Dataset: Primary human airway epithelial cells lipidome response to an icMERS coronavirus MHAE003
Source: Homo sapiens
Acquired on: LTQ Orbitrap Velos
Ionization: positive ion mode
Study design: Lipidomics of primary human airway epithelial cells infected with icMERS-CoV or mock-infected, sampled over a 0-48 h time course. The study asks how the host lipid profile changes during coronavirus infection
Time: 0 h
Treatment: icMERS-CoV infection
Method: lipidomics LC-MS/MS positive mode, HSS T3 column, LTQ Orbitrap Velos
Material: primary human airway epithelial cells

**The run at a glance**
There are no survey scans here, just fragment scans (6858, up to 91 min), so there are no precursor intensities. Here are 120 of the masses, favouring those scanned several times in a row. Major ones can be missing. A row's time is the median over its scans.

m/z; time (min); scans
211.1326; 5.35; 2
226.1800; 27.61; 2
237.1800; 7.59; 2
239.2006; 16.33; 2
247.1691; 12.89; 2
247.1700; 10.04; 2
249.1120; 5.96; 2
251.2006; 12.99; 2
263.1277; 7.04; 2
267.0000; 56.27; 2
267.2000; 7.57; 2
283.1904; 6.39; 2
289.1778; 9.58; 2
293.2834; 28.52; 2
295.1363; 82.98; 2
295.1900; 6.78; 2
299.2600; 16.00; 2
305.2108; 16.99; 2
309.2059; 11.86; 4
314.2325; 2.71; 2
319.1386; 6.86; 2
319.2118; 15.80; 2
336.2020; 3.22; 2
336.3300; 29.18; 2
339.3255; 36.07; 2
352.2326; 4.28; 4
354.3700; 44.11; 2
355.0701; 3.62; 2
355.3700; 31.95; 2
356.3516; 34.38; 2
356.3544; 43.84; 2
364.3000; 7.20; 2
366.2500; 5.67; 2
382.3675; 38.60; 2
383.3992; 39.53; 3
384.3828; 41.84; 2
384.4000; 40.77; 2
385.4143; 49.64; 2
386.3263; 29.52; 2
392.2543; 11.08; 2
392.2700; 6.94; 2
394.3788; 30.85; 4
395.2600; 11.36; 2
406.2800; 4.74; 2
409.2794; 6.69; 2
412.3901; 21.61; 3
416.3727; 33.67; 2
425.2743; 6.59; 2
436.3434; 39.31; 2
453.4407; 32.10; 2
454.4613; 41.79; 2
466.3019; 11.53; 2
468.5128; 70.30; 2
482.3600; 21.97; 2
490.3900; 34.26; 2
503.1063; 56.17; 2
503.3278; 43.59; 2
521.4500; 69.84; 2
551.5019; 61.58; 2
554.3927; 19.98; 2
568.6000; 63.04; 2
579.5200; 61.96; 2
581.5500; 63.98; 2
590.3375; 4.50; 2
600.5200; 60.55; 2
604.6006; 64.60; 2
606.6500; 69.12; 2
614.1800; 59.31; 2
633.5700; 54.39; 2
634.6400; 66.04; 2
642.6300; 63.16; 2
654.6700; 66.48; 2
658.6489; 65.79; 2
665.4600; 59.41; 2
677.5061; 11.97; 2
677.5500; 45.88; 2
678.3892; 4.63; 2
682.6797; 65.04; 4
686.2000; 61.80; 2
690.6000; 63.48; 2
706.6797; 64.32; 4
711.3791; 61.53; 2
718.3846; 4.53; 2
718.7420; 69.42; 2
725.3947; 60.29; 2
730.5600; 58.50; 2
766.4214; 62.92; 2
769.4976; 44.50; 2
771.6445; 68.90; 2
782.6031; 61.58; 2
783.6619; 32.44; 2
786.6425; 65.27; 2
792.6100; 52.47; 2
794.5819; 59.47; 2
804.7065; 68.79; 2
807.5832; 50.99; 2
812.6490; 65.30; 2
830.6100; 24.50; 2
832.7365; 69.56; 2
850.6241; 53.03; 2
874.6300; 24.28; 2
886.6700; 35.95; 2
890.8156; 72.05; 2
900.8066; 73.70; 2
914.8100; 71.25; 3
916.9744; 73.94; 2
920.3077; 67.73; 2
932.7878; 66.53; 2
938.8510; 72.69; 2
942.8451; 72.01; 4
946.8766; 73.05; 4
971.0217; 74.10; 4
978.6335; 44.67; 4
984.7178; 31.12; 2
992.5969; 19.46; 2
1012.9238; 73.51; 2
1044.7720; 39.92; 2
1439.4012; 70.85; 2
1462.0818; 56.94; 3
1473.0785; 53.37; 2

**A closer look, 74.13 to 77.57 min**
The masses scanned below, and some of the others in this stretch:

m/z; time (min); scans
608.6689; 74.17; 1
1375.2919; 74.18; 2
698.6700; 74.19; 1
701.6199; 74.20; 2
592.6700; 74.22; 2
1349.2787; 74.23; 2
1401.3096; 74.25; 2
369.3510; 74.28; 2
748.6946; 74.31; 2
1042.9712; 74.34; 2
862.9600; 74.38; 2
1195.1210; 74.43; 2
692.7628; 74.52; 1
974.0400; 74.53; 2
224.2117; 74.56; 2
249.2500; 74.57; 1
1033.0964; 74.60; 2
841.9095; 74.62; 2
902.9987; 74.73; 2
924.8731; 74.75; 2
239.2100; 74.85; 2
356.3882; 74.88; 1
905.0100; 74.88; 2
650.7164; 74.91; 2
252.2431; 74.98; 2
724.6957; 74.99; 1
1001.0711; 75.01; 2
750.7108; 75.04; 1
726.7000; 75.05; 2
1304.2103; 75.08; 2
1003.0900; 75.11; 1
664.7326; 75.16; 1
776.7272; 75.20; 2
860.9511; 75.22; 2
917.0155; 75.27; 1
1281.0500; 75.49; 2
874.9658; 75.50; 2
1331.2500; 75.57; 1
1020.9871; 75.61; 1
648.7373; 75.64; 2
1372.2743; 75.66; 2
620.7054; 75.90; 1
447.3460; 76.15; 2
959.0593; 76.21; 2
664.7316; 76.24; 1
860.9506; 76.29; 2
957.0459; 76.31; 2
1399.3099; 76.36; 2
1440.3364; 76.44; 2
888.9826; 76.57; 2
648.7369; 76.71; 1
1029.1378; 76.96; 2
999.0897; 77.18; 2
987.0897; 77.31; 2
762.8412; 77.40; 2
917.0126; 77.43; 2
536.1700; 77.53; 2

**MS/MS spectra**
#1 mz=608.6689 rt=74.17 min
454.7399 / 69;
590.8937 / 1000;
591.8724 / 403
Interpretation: Ion formula probably C41H86NO+.

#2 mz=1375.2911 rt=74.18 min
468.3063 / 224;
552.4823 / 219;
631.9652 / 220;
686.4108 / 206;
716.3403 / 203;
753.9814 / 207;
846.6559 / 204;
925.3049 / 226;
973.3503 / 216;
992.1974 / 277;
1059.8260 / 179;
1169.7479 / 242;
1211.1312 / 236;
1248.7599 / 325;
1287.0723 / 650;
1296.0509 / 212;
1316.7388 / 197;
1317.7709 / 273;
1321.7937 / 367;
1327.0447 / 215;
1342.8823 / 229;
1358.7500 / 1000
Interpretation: Ion formula probably C94H168NO4+. Another ion of the same compound would help confirm this. Some main peaks are unassigned, so the spectrum may be mixed.

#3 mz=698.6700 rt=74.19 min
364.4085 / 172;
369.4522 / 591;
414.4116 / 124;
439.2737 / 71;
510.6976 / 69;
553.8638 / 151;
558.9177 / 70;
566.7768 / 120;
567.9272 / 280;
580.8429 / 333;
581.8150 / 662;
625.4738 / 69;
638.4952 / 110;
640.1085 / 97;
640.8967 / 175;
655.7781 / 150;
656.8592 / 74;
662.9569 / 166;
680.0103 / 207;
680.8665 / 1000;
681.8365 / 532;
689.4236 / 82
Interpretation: Reads as inorganic or metal-containing ion. Estimated probability 0.65.

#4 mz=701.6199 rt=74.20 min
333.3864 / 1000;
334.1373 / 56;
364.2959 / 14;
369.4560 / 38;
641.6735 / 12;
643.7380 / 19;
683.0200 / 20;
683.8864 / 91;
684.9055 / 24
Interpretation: Ion formula probably C47H82NaO2+. Another ion of the same compound would help confirm this. Some main peaks are unassigned, so the spectrum may be mixed.

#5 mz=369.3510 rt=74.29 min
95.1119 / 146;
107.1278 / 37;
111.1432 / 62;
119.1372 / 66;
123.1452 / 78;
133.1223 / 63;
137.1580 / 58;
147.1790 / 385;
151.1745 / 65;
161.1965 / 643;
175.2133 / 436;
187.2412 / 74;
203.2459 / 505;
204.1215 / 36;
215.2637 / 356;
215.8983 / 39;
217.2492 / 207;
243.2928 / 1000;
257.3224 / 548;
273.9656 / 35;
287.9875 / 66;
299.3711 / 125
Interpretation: Composition C27H45+; not identified further. This scan alone may not settle the call. Some main peaks are unassigned, so the spectrum may be mixed.

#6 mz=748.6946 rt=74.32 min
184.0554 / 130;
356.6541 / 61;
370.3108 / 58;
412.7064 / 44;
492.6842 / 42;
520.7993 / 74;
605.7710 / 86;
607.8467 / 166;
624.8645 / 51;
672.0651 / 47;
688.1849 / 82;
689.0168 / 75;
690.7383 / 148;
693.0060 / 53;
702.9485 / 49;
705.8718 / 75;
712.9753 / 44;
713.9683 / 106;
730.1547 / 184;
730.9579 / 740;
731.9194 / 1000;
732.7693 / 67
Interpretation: Ion formula probably C51H90NO2+. This scan alone may not settle the call.

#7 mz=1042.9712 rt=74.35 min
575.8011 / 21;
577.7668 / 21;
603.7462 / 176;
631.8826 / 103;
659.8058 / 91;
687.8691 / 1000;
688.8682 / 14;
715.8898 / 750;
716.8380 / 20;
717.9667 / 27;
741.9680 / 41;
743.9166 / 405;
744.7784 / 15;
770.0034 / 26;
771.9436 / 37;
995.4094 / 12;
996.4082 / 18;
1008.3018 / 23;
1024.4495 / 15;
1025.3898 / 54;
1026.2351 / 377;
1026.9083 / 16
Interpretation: Ion formula probably C67H128NO6+.

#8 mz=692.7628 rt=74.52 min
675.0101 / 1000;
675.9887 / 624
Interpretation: Reads as inorganic or metal-containing ion. This scan alone may not settle the call. Estimated probability 0.78.

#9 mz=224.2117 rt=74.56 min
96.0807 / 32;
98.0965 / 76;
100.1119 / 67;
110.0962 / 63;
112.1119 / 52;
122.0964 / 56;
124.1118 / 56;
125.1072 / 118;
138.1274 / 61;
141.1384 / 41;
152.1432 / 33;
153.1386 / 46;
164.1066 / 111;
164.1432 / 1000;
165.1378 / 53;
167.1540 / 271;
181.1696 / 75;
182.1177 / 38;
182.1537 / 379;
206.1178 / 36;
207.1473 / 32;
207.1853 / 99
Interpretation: C13H26N3+; most likely C13H25N3 as [M+H]+. No structure assigned. Estimated probability 0.87.
Annotated peaks: 207.1853 C13H23N2+ (NH3 lost); 181.1696 C11H21N2+ (C2H5N lost); 167.1540 C10H19N2+ (C3H7N lost); 165.1378 C10H17N2+ (C3H9N lost); 164.1432 C11H18N+ (C2H8N2 lost); 153.1386 C9H17N2+ (C4H9N lost); 141.1384 C8H17N2+ (C5H9N lost); 138.1274 C9H16N+ (C4H10N2 lost); 125.1072 C7H13N2+ (C6H13N lost); 124.1118 C8H14N+; 122.0964 C8H12N+; 112.1119 C7H14N+; 110.0962 C7H12N+; 100.1119 C6H14N+; 98.0965 C6H12N+
Possible structures for C13H25N3 [M+H]+ (probability): CC(C)C1N2CC3(C)CN1CC(C)(C2)C3N, p=0.11; none of these, p=0.89

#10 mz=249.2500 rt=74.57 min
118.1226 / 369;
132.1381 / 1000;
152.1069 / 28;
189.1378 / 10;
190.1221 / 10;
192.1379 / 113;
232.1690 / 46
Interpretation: No confident match or formula.

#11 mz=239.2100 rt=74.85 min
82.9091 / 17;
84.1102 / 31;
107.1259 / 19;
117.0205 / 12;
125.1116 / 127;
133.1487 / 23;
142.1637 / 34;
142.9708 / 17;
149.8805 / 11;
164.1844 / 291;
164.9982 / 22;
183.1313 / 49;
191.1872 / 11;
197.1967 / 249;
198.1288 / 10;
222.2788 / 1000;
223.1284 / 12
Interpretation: Composition C14H27N2O+; not identified further. This scan alone may not settle the call. Some main peaks are unassigned, so the spectrum may be mixed.

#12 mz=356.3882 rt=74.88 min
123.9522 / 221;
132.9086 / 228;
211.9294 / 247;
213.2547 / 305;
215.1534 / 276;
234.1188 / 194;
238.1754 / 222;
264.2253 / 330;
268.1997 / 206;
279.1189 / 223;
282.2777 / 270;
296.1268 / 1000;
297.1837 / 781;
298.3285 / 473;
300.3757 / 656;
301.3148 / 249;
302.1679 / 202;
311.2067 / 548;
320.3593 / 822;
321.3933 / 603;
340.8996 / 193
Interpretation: Ion formula probably C23H50NO+. This scan alone may not settle the call. Some main peaks are unassigned, so the spectrum may be mixed.

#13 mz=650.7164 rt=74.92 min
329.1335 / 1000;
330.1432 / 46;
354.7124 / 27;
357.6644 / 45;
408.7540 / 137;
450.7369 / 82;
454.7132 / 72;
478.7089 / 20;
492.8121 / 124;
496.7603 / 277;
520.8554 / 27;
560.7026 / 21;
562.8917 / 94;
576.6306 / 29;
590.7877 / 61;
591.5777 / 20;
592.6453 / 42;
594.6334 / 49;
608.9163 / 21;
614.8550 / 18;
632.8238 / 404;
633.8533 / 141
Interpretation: Reads as inorganic or metal-containing ion. Estimated probability 0.65.

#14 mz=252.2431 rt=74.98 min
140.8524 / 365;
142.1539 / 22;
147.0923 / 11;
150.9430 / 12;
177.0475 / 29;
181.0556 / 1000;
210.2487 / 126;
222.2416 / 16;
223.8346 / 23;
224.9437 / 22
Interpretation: Composition C15H30N3+; not identified further. This scan alone may not settle the call. Some main peaks are unassigned, so the spectrum may be mixed.

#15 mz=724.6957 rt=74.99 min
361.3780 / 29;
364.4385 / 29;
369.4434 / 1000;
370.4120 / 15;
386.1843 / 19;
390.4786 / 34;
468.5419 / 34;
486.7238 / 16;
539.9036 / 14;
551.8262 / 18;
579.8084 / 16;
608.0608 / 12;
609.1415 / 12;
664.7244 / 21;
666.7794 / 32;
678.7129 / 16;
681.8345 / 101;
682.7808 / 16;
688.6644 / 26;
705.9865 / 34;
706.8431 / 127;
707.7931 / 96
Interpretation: Ion formula probably C49H90NO2+. This scan alone may not settle the call. Some main peaks are unassigned, so the spectrum may be mixed.

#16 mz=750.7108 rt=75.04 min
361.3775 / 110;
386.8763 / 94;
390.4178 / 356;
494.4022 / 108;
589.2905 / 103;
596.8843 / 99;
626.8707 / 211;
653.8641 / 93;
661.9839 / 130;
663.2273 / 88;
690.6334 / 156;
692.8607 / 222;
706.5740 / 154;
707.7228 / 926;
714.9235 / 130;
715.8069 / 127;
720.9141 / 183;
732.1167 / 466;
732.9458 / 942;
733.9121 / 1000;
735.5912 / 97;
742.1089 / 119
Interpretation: Ion formula probably C51H92NO2+.

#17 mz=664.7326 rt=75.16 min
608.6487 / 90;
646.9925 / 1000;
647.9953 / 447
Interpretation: Reads as inorganic or metal-containing ion. This scan alone may not settle the call. Estimated probability 0.78.

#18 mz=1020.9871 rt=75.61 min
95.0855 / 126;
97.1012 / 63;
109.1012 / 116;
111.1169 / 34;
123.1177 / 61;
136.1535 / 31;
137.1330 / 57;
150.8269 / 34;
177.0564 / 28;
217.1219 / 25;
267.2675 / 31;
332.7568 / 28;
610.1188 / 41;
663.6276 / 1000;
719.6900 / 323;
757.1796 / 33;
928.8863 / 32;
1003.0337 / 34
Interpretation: [M+NH4]+ of TG 62:0, C65H126O6 (rule-based lipid annotation). Sum composition; the individual chains are not resolved.
Annotated peaks: 719.6900 C47H91O4+; 663.6276 C43H83O4+; 137.1330 C10H17+; 123.1177 C9H15+; 109.1012 C8H13+; 97.1012 C7H13+; 95.0855 C7H11+

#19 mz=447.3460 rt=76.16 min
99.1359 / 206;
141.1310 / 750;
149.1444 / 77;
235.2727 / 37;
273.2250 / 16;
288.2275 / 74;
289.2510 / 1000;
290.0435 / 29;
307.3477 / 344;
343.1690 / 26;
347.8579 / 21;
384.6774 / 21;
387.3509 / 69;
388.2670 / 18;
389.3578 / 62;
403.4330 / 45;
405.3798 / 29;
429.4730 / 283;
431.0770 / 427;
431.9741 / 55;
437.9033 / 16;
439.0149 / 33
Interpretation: Ion formula probably C28H47O4+. Some main peaks are unassigned, so the spectrum may be mixed.

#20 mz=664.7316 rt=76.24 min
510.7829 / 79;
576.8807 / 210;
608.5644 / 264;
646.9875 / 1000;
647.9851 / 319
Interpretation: Reads as inorganic or metal-containing ion. Estimated probability 0.65.

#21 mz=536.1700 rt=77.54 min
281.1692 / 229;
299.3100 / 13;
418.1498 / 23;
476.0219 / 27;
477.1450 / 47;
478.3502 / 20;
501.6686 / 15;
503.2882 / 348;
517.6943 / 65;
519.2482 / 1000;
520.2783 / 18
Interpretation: Reads as siloxane background ion. This scan alone may not settle the call. Estimated probability 0.93.

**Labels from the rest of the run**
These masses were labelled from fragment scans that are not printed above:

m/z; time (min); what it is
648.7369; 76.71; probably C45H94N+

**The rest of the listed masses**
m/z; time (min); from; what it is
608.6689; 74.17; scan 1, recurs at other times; tentatively C41H86NO+ (perhaps background, or a peak's tail)
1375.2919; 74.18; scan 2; tentatively C94H168NO4+ (the spectrum may be mixed)
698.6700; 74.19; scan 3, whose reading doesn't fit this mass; unassigned
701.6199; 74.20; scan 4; tentatively C47H82NaO2+ (the spectrum may be mixed)
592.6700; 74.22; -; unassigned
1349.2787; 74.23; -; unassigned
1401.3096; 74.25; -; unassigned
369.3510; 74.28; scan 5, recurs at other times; probably C27H45+ (the spectrum may be mixed) (perhaps background, or a peak's tail)
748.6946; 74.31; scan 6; tentatively C51H90NO2+
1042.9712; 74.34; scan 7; tentatively C67H128NO6+
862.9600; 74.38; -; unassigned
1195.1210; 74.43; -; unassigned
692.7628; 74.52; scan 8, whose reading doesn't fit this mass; unassigned
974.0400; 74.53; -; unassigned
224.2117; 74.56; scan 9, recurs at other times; probably C13H25N3 [M+H]+ (perhaps background, or a peak's tail)
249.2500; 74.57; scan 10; unassigned
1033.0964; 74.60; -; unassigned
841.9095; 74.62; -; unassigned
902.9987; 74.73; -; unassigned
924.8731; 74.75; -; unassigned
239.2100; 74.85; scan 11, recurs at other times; probably C14H27N2O+ (the spectrum may be mixed) (perhaps background, or a peak's tail)
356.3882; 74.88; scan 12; tentatively C23H50NO+ (the spectrum may be mixed)
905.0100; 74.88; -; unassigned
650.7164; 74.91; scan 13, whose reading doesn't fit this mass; unassigned
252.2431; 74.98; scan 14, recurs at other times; probably C15H30N3+ (the spectrum may be mixed) (perhaps background, or a peak's tail)
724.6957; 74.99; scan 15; tentatively C49H90NO2+ (the spectrum may be mixed)
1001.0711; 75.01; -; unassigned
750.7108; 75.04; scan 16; tentatively C51H92NO2+
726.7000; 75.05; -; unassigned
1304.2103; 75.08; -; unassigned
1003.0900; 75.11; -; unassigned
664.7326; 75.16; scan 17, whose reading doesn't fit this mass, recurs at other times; unassigned (perhaps background, or a peak's tail)
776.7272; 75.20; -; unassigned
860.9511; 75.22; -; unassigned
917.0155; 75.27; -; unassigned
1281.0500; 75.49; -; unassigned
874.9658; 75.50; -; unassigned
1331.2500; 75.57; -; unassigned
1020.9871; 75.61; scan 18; TG 62:0, C65H126O6 [M+NH4]+
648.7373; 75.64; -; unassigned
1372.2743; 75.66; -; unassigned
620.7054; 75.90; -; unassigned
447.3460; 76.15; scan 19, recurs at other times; tentatively C28H47O4+ (the spectrum may be mixed) (perhaps background, or a peak's tail)
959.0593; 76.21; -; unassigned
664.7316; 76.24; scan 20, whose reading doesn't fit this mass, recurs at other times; unassigned (perhaps background, or a peak's tail)
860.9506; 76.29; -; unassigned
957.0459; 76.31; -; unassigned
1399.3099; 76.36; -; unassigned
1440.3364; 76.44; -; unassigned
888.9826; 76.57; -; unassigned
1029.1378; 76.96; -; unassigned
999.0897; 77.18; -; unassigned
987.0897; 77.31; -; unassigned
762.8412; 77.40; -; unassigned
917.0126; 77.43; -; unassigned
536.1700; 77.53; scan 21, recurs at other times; probably a siloxane background ion (perhaps background, or a peak's tail)